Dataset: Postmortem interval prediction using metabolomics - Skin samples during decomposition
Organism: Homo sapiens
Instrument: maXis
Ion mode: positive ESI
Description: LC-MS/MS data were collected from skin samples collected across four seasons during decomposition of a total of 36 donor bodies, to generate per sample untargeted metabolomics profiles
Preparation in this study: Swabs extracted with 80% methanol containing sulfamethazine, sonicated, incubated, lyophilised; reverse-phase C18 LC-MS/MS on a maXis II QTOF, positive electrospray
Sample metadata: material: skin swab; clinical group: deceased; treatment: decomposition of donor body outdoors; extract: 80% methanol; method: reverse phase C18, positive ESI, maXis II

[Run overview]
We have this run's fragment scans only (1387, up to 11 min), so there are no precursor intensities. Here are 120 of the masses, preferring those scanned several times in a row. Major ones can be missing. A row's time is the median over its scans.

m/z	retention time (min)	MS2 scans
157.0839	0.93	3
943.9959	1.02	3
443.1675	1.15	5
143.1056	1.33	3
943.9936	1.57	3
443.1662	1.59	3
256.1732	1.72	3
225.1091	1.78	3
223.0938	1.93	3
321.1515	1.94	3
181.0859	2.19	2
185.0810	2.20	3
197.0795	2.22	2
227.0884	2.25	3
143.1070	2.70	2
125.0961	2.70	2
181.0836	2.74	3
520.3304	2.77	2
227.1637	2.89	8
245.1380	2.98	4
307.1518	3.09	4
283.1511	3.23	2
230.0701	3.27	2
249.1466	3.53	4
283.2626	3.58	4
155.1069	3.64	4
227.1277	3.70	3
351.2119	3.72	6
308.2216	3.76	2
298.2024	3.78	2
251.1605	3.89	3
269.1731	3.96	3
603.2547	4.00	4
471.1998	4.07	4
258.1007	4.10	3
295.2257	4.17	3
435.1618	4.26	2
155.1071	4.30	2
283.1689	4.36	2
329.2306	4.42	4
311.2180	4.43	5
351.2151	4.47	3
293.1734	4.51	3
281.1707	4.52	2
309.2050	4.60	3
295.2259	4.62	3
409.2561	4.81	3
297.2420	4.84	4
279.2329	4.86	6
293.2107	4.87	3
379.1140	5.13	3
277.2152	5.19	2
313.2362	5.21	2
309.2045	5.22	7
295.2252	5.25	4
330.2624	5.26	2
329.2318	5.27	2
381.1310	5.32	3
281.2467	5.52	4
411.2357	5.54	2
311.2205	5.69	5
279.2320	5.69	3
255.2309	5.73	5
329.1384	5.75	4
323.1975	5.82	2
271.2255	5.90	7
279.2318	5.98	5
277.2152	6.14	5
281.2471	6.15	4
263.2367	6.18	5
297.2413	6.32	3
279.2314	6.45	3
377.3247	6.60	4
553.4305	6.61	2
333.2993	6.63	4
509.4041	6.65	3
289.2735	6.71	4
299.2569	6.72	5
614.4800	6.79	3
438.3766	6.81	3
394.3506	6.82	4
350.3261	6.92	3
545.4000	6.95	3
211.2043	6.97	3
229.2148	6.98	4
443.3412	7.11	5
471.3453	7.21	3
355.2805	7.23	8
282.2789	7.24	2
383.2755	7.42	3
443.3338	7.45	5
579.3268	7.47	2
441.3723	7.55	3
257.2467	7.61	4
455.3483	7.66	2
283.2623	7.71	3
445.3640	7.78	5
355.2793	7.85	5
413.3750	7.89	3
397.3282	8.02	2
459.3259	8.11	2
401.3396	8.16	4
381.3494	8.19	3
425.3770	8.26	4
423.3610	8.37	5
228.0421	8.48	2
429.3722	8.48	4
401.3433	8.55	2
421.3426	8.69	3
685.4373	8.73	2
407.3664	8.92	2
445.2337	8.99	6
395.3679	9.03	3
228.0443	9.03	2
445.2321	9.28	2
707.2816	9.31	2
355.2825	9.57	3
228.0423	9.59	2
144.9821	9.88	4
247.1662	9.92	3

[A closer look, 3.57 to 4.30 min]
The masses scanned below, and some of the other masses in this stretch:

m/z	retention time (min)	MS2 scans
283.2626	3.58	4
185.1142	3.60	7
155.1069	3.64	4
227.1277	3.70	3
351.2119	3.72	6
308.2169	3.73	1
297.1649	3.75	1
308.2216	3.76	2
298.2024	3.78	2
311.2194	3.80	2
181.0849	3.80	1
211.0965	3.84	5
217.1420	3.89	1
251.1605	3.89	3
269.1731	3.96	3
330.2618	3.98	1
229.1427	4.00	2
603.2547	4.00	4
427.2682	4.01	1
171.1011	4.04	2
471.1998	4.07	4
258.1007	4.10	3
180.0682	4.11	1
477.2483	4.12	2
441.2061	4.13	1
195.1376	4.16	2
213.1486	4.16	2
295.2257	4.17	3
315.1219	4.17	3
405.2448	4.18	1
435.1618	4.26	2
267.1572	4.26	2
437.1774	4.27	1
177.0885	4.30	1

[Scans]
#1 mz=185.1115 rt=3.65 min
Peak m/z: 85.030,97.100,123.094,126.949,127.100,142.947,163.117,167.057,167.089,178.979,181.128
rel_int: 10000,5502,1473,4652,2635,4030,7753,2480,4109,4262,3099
Unassigned.

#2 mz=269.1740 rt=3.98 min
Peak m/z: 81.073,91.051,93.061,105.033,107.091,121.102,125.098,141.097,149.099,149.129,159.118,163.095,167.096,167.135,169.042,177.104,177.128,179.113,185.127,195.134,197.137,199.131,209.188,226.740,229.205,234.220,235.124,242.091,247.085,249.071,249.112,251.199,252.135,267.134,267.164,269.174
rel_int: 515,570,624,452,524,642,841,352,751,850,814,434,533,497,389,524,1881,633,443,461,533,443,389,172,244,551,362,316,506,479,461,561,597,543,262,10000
Best ion formula, uncertain: C15H25O4+.

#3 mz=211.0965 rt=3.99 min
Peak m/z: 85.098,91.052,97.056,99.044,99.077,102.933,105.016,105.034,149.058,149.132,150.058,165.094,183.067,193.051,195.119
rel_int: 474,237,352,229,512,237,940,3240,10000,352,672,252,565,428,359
Likely 2-(2-Hydroxyethoxy)ethyl benzoate, O=C(OCCOCCO)c1ccccc1 (C11H14O4, [M+H]+). Likely class: Benzene and substituted derivatives. A better scan would help confirm this.
Structure candidates for C11H14O4 [M+H]+, most likely first: 2-(2-Hydroxyethoxy)ethyl benzoate, O=C(OCCOCCO)c1ccccc1, p=0.76; something else, p=0.24
Fragment ions: 105.034 C7H5O+ benzoyl; 149.058 C9H9O2+ (piece *CCOC(=O)c1ccccc1)

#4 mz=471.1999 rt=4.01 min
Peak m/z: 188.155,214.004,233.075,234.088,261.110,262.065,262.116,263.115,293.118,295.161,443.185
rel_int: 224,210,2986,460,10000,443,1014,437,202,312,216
Ion C24H32NaO8+, likely [M+Na]+ of C24H32O8; structure open.
Fragment ions: 263.115 C11H19O7+

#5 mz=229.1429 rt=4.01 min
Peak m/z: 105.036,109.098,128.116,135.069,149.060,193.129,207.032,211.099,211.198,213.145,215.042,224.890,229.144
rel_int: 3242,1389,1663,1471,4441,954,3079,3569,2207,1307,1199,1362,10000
Composition C12H21O4+; not identified further. A better scan would help confirm this.

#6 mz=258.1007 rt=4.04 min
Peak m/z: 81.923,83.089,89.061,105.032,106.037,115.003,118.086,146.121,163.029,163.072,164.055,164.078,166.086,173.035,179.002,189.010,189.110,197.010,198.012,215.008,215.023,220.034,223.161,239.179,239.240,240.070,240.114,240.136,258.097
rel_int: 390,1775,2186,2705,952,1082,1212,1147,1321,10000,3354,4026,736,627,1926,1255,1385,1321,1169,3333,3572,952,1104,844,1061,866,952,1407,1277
Fragments with one fitting formula: 118.086 C5H12NO2+, 89.061 C4H9O2+.

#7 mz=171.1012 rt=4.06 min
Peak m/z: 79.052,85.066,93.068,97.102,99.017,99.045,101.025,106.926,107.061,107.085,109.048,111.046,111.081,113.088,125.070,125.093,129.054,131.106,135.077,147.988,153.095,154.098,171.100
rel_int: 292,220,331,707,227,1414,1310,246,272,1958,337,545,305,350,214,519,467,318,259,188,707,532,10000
Ion C9H15O3+, likely [M+H]+ of C9H14O3; structure open.
Structure candidates for C9H14O3 [M+H]+, most likely first: 4-methoxy-2-propyl-2,3-dihydropyran-6-one, CCCC1CC(OC)=CC(=O)O1, p=0.10; something else, p=0.90
Fragment ions: 85.066 C5H9O+ (loss of C4H6O2); 93.068 C7H9+ (loss of C2H6O3); 97.102 C7H13+ (loss of C2H2O3); 99.045 C5H7O2+ (loss of C4H8O); 101.025 C4H5O3+ (loss of C5H10); 107.085 C8H11+ (loss of CH2O2 + H2O); 111.081 C7H11O+ (loss of C2H4O2); 129.054 C6H9O3+ (loss of C3H6); 171.100 precursor

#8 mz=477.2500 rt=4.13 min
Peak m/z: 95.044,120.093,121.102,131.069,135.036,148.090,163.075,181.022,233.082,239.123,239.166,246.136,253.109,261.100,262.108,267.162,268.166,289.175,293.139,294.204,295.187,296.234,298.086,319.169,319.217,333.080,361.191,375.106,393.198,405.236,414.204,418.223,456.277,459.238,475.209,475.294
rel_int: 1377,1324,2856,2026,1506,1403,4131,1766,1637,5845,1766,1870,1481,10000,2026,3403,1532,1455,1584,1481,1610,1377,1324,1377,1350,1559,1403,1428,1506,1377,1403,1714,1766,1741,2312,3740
Composition C26H37O8+; not identified further. A better scan would help confirm this. Some main peaks are unassigned, so the spectrum may be mixed.

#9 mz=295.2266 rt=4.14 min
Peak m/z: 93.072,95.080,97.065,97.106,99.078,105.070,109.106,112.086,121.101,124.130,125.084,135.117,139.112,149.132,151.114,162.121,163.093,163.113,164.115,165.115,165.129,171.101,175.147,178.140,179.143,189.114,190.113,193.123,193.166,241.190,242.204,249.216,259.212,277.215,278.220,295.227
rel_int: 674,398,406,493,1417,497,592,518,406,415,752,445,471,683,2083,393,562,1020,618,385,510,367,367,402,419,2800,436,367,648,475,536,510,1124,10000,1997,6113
Ion C18H31O3+, likely [M+H]+ of C18H30O3; structure open.
Fragment ions: 97.065 C6H9O+; 105.070 C8H9+; 121.101 C9H13+; 135.117 C10H15+; 139.112 C9H15O+; 149.132 C11H17+; 163.113 C11H15O+; 165.129 C11H17O+; 179.143 C12H19O+; 277.215 C18H29O2+ (loss of H2O); 295.227 precursor

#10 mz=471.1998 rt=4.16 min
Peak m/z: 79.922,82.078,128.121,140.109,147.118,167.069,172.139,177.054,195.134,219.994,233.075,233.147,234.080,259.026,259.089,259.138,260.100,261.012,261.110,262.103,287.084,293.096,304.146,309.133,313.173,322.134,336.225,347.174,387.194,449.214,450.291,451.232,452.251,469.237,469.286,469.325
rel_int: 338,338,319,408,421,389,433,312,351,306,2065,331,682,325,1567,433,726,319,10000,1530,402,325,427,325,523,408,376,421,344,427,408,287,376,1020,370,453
Ion C24H32NaO8+, likely [M+Na]+ of C24H32O8; structure open. A better scan would help confirm this.
Fragment ions: 147.118 C11H15+; 347.174 C16H27O8+

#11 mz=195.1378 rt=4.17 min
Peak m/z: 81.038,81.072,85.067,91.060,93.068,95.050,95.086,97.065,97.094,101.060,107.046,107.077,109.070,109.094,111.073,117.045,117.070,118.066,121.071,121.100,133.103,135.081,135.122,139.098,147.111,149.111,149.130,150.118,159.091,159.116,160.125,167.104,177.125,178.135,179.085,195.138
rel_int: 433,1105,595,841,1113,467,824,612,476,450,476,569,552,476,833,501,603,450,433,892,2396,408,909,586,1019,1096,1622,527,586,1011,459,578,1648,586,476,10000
Composition C12H19O2+; not identified further.

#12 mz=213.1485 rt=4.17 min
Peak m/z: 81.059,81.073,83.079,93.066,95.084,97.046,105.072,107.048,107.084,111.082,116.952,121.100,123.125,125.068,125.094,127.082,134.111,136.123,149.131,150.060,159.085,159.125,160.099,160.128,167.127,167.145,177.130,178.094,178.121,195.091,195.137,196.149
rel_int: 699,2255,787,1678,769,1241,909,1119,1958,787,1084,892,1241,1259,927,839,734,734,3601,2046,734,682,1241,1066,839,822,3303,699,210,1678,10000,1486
Ion C12H21O3+, likely [M+H]+ of C12H20O3; structure open.

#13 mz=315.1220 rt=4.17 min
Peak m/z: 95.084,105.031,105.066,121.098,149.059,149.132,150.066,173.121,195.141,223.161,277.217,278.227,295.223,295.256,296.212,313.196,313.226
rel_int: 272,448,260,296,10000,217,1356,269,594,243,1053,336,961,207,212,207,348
Tentatively Diethylene glycol dibenzoate, O=C(OCCOCCOC(=O)c1ccccc1)c1ccccc1 or a related isomer (C18H18O5, [M+H]+).
Structure candidates for C18H18O5 [M+H]+, most likely first: Diethylene glycol dibenzoate, O=C(OCCOCCOC(=O)c1ccccc1)c1ccccc1, p=0.43; something else, p=0.57
Fragment ions: 149.059 C9H9O2+

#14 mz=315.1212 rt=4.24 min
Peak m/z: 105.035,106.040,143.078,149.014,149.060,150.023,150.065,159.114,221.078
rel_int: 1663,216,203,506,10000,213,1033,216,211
Likely Diethylene glycol dibenzoate, O=C(OCCOCCOC(=O)c1ccccc1)c1ccccc1 (C18H18O5, [M+H]+). A better scan would help confirm this.
Structure candidates for C18H18O5 [M+H]+, most likely first: Diethylene glycol dibenzoate, O=C(OCCOCCOC(=O)c1ccccc1)c1ccccc1, p=0.87; something else, p=0.13
Fragment ions: 105.035 C7H5O+ benzoyl; 149.060 C9H9O2+ (piece *CCOC(=O)c1ccccc1)

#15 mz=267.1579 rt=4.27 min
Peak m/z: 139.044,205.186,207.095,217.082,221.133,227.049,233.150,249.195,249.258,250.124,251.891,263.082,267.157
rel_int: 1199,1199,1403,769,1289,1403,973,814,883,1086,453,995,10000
Best ion formula, uncertain: C15H23O4+. A better scan would help confirm this.

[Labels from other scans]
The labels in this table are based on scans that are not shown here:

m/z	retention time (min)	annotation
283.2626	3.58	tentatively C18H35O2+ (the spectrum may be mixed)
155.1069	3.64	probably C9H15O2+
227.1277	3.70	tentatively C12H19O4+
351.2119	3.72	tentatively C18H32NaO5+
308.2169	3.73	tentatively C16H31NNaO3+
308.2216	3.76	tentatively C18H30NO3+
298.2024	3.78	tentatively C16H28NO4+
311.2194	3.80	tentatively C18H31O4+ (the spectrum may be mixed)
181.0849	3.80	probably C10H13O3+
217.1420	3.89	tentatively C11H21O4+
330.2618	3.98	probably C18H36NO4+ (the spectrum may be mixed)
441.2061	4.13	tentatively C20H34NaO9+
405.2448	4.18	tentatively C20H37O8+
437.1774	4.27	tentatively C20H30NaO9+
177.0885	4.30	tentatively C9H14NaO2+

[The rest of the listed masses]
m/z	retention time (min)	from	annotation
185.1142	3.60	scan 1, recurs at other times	not assigned (perhaps background, or a peak's tail)
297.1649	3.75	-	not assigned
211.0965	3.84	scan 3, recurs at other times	likely 2-(2-Hydroxyethoxy)ethyl benzoate, C11H14O4 [M+H]+, usually a lab contaminant (perhaps background, or a peak's tail)
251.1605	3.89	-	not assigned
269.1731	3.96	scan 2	tentatively C15H25O4+
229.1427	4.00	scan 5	probably C12H21O4+
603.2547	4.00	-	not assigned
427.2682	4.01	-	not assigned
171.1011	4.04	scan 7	probably C9H14O3 [M+H]+
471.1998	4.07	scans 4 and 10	probably C24H32O8 [M+Na]+
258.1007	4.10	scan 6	not assigned
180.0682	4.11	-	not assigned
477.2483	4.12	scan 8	probably C26H37O8+ (the spectrum may be mixed)
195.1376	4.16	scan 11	probably C12H19O2+
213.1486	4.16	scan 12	probably C12H20O3 [M+H]+
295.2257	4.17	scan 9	probably C18H30O3 [M+H]+
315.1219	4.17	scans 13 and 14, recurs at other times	likely Diethylene glycol dibenzoate, C18H18O5 [M+H]+, usually a lab contaminant (perhaps background, or a peak's tail)
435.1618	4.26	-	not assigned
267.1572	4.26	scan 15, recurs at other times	tentatively C15H23O4+ (perhaps background, or a peak's tail)